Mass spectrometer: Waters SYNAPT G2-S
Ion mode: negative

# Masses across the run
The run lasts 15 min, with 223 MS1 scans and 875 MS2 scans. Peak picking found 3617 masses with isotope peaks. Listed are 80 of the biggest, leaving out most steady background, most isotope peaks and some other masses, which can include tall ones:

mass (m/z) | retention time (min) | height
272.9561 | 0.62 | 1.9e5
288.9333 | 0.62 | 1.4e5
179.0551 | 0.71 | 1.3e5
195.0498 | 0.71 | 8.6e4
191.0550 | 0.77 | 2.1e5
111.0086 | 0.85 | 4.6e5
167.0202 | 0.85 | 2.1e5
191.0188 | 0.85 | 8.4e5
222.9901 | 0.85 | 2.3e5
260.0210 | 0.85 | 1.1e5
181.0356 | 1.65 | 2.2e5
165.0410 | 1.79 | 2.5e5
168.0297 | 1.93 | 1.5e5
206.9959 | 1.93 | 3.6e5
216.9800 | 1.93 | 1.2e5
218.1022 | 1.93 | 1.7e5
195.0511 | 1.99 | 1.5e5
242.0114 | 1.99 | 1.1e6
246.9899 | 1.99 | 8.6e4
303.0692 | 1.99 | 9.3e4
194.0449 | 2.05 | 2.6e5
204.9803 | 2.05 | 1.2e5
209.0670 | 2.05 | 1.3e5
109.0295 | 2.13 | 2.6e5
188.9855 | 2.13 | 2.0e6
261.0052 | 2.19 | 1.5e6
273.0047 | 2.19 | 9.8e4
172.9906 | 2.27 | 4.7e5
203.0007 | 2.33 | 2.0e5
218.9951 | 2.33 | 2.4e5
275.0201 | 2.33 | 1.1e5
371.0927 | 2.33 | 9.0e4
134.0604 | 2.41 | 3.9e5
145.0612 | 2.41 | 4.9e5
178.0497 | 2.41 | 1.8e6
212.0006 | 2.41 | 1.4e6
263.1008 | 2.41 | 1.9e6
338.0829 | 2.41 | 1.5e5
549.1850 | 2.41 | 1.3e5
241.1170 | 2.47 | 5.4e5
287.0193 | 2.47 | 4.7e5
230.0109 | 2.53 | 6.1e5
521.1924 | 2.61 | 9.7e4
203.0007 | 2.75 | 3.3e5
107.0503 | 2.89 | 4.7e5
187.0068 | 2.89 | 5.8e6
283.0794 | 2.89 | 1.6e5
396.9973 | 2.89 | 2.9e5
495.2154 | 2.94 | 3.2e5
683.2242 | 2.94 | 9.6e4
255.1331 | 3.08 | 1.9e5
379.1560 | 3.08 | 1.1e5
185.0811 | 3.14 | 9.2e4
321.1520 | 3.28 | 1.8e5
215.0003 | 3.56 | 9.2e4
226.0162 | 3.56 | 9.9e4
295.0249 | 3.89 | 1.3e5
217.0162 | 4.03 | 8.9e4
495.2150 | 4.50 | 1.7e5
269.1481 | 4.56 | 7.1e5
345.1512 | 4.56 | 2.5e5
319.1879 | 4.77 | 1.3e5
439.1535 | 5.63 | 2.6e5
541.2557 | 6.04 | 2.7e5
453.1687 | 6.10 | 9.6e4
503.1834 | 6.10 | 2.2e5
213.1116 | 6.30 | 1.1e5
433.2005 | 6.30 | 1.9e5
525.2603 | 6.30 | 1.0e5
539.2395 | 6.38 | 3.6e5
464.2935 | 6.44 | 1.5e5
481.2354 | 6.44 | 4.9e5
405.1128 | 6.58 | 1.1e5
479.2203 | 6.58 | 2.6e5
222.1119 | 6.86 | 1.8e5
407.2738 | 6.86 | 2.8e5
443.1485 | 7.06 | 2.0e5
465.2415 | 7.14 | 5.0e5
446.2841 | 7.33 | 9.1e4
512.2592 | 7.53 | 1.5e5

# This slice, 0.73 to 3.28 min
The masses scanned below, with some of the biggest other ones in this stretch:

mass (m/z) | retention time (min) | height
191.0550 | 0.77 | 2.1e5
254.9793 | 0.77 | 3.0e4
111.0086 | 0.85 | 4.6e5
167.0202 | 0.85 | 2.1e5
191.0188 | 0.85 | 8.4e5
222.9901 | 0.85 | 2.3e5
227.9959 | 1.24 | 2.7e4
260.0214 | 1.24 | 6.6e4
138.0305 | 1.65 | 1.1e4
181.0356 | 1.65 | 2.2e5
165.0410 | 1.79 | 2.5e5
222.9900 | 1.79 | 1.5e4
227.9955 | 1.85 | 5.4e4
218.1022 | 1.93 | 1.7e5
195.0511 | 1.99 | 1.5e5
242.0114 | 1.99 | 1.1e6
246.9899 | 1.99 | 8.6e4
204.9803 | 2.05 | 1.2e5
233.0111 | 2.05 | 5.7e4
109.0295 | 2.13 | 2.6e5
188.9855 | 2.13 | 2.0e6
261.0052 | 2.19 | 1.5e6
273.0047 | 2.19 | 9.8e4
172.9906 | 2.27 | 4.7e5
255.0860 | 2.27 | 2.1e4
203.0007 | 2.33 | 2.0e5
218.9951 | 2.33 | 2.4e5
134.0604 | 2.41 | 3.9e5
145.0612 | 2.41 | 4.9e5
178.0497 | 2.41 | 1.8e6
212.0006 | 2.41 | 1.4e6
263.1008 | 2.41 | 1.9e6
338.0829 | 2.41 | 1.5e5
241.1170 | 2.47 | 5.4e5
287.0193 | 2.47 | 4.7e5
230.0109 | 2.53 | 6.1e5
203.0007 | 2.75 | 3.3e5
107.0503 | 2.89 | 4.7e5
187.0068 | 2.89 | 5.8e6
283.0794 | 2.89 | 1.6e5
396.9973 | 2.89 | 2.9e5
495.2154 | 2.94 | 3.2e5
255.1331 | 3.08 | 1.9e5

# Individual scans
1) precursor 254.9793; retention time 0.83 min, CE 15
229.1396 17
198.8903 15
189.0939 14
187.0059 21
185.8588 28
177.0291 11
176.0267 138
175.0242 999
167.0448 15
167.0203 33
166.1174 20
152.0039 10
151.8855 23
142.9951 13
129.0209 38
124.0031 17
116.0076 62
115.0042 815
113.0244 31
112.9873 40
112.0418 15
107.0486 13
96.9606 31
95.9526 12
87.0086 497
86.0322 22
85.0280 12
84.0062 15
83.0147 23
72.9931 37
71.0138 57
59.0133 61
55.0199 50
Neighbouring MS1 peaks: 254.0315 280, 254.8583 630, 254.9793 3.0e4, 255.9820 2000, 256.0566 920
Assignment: C6H7O9S-; most likely C6H8O9S as [M-H]-. No structure assigned.
Ranked candidates for C6H8O9S [M-H]-: ascorbic acid 2-sulfate, O=C1OC(C(O)CO)C(O)=C1OS(=O)(=O)O, p=0.30 | Ascorbic acid 3-sulfate, O=C1OC(C(O)CO)C(OS(=O)(=O)O)=C1O, p=0.20 | none of these, p=0.50
Peak formulas, by exact mass: m/z 55.0199 C3H3O- | m/z 59.0133 C2H3O2- | m/z 71.0138 C3H3O2- | m/z 87.0086 C3H3O3- | m/z 112.9873 C4HO4- | m/z 115.0042 C4H3O4- | m/z 175.0242 C6H7O6-

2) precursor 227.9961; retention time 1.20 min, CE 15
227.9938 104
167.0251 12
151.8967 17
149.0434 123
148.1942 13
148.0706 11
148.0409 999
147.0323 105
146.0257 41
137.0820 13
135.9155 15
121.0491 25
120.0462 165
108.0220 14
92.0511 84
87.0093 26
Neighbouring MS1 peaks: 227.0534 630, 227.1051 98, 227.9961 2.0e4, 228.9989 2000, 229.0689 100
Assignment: Ion formula C8H6NO5S-; adduct and structure open.
Peak formulas, by exact mass: m/z 92.0511 C6H6N- | m/z 120.0462 C7H6NO- | m/z 148.0409 C8H6NO2-

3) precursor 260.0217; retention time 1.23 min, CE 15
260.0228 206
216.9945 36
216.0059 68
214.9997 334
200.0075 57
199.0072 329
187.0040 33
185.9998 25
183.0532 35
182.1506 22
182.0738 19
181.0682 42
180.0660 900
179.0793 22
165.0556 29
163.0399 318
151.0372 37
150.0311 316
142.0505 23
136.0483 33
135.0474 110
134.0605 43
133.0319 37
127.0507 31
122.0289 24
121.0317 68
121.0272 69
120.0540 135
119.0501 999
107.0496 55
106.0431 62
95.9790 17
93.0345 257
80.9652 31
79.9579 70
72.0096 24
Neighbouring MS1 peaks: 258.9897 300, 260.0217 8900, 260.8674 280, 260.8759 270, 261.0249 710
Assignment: Ion formula C9H10NO6S-; adduct and structure open. Likely class: Carboxylic acids and derivatives.
Peak formulas, by exact mass: m/z 93.0345 C6H5O- | m/z 107.0496 C7H7O- | m/z 119.0501 C8H7O- | m/z 134.0605 C8H8NO- | m/z 163.0399 C9H7O3- | m/z 180.0660 C9H10NO3- | m/z 199.0072 C8H7O4S- | m/z 260.0228 C9H10NO6S- (precursor)

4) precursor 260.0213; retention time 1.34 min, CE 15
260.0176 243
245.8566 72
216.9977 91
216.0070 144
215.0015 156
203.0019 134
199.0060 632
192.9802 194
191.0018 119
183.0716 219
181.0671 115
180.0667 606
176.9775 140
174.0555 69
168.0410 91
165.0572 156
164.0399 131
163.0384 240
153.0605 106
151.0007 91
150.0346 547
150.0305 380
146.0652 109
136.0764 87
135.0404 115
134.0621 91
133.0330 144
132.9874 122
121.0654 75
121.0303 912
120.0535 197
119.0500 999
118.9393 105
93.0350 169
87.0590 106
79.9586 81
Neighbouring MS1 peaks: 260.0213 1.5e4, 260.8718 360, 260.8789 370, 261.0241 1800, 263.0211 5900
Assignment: Ion formula C9H10NO6S-; adduct and structure open. Likely class: Carboxylic acids and derivatives.
Peak formulas, by exact mass: m/z 93.0350 C6H5O- | m/z 119.0500 C8H7O- | m/z 121.0303 C7H5O2- | m/z 121.0654 C8H9O- | m/z 134.0621 C8H8NO- | m/z 136.0764 C8H10NO- | m/z 165.0572 C9H9O3- | m/z 180.0667 C9H10NO3- | m/z 191.0018 C6H7O5S- | m/z 192.9802 C5H5O6S- | m/z 199.0060 C8H7O4S- | m/z 203.0019 C7H7O5S- | m/z 215.0015 C8H7O5S-

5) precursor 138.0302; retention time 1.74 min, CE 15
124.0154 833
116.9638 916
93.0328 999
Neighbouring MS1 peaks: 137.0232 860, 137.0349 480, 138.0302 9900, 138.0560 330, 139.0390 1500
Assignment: Ion formula C5H4N3O2-; adduct and structure open. Possibly formed in the source.
Peak formulas, by exact mass: m/z 124.0154 C4H2N3O2-

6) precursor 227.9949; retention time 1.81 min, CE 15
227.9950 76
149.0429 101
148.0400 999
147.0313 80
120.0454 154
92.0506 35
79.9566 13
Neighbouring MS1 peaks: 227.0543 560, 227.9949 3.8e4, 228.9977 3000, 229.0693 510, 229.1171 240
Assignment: C8H6NO5S-; most likely C8H7NO5S as [M-H]-. No structure assigned.
Ranked candidates for C8H7NO5S [M-H]-: (2-oxo-1,3-dihydroindol-5-yl) hydrogen sulfate, O=C1Cc2cc(OS(=O)(=O)O)ccc2N1, p=0.22 | (5-hydroxy-1H-indol-6-yl) hydrogen sulfate, O=S(=O)(O)Oc1cc2[nH]ccc2cc1O, p=0.07 | O=C1Cc2ccc(OS(=O)(=O)O)cc2N1 (in silico), p=0.04 | none of these, p=0.67
Peak formulas, by exact mass: m/z 120.0454 C7H6NO- | m/z 148.0400 C8H6NO2- | m/z 227.9950 C8H6NO5S- (precursor)

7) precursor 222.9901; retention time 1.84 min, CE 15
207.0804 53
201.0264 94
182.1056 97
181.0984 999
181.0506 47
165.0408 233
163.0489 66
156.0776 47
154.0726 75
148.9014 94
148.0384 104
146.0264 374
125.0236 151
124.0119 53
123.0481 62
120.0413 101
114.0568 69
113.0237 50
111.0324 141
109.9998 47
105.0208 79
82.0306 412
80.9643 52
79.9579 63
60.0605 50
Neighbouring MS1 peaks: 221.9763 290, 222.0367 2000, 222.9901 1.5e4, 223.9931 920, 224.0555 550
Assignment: No confident formula. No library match.

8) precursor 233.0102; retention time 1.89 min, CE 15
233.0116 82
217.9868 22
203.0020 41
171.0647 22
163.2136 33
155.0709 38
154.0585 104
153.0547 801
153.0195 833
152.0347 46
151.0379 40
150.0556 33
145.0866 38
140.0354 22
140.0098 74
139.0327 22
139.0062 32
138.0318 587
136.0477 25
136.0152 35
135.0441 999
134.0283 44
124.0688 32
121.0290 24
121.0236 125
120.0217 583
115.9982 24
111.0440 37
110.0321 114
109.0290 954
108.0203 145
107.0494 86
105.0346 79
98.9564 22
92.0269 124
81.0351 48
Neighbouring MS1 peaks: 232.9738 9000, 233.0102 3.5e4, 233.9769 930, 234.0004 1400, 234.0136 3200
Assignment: C8H9O6S-; most likely C8H10O6S as [M-H]-. No structure assigned. Likely class: Organic sulfuric acids and derivatives.
Ranked candidates for C8H10O6S [M-H]-: vanillyl alcohol 4-sulfate, COc1cc(CO)ccc1OS(=O)(=O)O, p=0.47 | none of these, p=0.53
Peak formulas, by exact mass: m/z 81.0351 C5H5O- | m/z 105.0346 C7H5O- | m/z 107.0494 C7H7O- | m/z 109.0290 C6H5O2- | m/z 135.0441 C8H7O2- | m/z 153.0195 C7H5O4- | m/z 153.0547 C8H9O3- | m/z 203.0020 C7H7O5S- | m/z 233.0116 C8H9O6S- (precursor)

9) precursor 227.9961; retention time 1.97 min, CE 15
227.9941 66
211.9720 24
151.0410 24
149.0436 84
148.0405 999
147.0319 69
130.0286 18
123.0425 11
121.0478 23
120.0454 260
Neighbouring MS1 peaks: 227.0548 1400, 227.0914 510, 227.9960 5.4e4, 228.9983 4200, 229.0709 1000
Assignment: C8H6NO5S-; most likely C8H7NO5S as [M-H]-. No structure assigned.
Ranked candidates for C8H7NO5S [M-H]-: (2-oxo-1,3-dihydroindol-5-yl) hydrogen sulfate, O=C1Cc2cc(OS(=O)(=O)O)ccc2N1, p=0.22 | (5-hydroxy-1H-indol-6-yl) hydrogen sulfate, O=S(=O)(O)Oc1cc2[nH]ccc2cc1O, p=0.07 | O=C1Cc2ccc(OS(=O)(=O)O)cc2N1 (in silico), p=0.04 | none of these, p=0.67
Peak formulas, by exact mass: m/z 120.0454 C7H6NO- | m/z 148.0405 C8H6NO2-

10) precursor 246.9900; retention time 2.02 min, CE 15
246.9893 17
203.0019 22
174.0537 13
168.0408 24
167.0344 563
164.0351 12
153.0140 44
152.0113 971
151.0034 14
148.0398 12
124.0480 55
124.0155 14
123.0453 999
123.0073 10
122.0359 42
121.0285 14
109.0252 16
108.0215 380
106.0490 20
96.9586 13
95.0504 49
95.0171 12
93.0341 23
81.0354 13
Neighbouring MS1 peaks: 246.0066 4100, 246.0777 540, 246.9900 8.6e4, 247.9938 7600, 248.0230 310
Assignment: C8H7O7S-; most likely C8H8O7S as [M-H]-. No structure assigned. Likely class: Benzene and substituted derivatives.
Ranked candidates for C8H8O7S [M-H]-: vanillic acid sulfateacid lactone, COc1cc(C(=O)O)ccc1OS(=O)(=O)O, p=0.19 | 4-methoxy-3-(sulfooxy)benzoic acid, COc1ccc(C(=O)O)cc1OS(=O)(=O)O, p=0.16 | none of these, p=0.65
Peak formulas, by exact mass: m/z 95.0504 C6H7O- | m/z 123.0453 C7H7O2- | m/z 167.0344 C8H7O4- | m/z 246.9893 C8H7O7S- (precursor)

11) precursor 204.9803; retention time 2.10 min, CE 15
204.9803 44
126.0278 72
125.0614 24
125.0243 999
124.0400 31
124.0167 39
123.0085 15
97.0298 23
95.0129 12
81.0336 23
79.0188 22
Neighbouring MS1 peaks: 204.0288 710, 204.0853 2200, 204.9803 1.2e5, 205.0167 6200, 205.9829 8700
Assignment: C6H5O6S-; most likely C6H6O6S as [M-H]-. No structure assigned. Likely class: Organic sulfuric acids and derivatives.
Ranked candidates for C6H6O6S [M-H]-: Pyrogallol-2-O-sulfate, O=S(=O)(O)Oc1c(O)cccc1O, p=0.06 | 4-hydroxycatechol sulfate, O=S(=O)(O)Oc1cc(O)ccc1O, p=0.06 | Pyrogallol-1-O-sulphate, O=S(=O)(O)Oc1cccc(O)c1O, p=0.04 | (3,4-dihydroxyphenyl) hydrogen sulfate, O=S(=O)(O)Oc1ccc(O)c(O)c1 (in silico), p=0.04 | none of these, p=0.80
Peak formulas, by exact mass: m/z 125.0243 C6H5O3- | m/z 204.9803 C6H5O6S- (precursor)

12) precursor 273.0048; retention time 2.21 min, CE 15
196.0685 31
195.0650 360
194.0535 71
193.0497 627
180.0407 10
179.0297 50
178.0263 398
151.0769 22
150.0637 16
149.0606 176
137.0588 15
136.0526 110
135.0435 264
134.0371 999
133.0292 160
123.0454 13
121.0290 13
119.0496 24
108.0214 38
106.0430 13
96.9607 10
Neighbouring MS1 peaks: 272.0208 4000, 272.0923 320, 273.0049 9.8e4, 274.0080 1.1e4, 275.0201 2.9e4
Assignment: C10H9O7S-; most likely C10H10O7S as [M-H]-. No structure assigned. Likely class: Cinnamic acids and derivatives.
Ranked candidates for C10H10O7S [M-H]-: ferulic acid 4-sulfate, COc1cc(C=CC(=O)O)ccc1OS(=O)(=O)O, p=0.34 | Isoferulic acid 3-sulfate, COc1ccc(C=CC(=O)O)cc1OS(=O)(=O)O, p=0.05 | COc1ccc(C=CC(=O)O)c(OS(=O)(=O)O)c1 (in silico), p=0.05 | none of these, p=0.56
Peak formulas, by exact mass: m/z 133.0292 C8H5O2- | m/z 149.0606 C9H9O2- | m/z 193.0497 C10H9O4-

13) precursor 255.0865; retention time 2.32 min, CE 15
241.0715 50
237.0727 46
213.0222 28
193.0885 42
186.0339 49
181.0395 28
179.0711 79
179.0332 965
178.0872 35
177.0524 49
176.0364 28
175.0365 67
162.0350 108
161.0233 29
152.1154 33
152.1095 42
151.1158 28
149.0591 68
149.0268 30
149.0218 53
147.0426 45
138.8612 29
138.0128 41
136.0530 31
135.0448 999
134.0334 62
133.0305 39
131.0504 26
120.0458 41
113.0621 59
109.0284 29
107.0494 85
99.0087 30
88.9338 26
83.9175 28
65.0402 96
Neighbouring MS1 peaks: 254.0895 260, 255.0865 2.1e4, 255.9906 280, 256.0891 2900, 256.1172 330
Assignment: C12H15O6-; most likely C12H16O6 as [M-H]-. No structure assigned.

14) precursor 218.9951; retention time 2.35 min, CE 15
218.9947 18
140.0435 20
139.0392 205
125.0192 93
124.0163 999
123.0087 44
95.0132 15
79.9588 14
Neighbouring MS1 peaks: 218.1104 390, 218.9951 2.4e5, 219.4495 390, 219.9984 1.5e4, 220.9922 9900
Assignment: C7H7O6S-; most likely C7H8O6S as [M-H]-. No structure assigned. Likely class: Organic sulfuric acids and derivatives.
Ranked candidates for C7H8O6S [M-H]-: Methylpyrogallol sulfate 1, COc1cccc(O)c1OS(=O)(=O)O, p=0.09 | Methylpyrogallol sulfate 2, COc1cccc(OS(=O)(=O)O)c1O, p=0.07 | 2-methylpyrogallol sulfate, COc1c(O)cccc1OS(=O)(=O)O, p=0.04 | none of these, p=0.80
Peak formulas, by exact mass: m/z 139.0392 C7H7O3- | m/z 218.9947 C7H7O6S- (precursor)

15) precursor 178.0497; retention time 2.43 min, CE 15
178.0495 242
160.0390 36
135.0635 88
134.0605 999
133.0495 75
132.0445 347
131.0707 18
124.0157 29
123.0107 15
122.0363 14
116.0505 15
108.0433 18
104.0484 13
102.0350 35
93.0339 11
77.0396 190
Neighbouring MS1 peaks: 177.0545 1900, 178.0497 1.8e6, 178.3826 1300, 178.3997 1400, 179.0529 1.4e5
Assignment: Ion formula C9H8NO3-; adduct and structure open.
Peak formulas, by exact mass: m/z 77.0396 C6H5- | m/z 132.0445 C8H6NO- | m/z 134.0605 C8H8NO- | m/z 178.0495 C9H8NO3- (precursor)

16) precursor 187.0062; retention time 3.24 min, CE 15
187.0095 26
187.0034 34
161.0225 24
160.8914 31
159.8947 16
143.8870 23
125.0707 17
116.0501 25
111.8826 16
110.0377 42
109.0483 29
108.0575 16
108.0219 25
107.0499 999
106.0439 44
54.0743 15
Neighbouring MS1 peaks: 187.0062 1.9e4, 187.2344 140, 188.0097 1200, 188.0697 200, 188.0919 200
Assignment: Likely p-Cresol sulfate, Cc1ccc(OS(=O)(=O)O)cc1 (C7H8O4S, [M-H]-). Likely class: Organic sulfuric acids and derivatives.
Ranked candidates for C7H8O4S [M-H]-: p-Cresol sulfate, Cc1ccc(OS(=O)(=O)O)cc1, p=0.82 | none of these, p=0.18
Peak formulas, by exact mass: m/z 107.0499 C7H7O-

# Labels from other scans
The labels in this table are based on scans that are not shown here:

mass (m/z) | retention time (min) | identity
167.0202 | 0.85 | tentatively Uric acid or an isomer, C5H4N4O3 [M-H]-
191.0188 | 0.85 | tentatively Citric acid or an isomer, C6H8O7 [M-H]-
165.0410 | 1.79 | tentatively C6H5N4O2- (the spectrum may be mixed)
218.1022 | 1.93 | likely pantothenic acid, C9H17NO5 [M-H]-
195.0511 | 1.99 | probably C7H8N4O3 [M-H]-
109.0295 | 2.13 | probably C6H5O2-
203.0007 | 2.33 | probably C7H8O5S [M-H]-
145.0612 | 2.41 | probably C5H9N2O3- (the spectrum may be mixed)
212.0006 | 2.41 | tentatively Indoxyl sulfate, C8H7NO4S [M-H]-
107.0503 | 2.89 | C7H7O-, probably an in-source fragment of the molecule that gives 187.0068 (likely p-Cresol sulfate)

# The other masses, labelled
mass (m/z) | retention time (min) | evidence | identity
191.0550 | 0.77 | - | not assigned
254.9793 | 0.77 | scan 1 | probably C6H8O9S [M-H]-
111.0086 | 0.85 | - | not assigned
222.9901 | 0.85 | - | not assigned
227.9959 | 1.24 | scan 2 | C8H6NO5S-
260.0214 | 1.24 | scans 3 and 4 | C9H10NO6S-
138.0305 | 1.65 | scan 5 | probably C5H4N3O2-
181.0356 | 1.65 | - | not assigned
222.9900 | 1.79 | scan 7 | not assigned
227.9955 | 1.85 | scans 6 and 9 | probably C8H7NO5S [M-H]-
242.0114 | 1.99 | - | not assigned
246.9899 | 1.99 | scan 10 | probably C8H8O7S [M-H]-
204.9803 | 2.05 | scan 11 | probably C6H6O6S [M-H]-
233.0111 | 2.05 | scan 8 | probably C8H10O6S [M-H]-
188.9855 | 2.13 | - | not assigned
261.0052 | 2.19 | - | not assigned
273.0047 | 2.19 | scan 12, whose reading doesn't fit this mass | not assigned
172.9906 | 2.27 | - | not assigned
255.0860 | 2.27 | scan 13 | probably C12H16O6 [M-H]-
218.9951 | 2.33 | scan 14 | probably C7H8O6S [M-H]-
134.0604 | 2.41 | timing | probably an in-source fragment of the molecule that gives 178.0497 (C9H8NO3-)
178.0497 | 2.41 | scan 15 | C9H8NO3-
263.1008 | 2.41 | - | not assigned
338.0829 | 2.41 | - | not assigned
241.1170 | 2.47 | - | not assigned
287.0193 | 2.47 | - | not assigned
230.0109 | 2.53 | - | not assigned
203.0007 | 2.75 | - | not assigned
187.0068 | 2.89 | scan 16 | likely p-Cresol sulfate, C7H8O4S [M-H]-
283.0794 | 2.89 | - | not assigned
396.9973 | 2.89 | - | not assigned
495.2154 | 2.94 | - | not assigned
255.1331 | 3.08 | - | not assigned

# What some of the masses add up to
- At 2.89 min, 2 masses probably come from one molecule, likely p-Cresol sulfate (C7H8O4S): 187.0068 [M-H]- and 107.0503 fragment.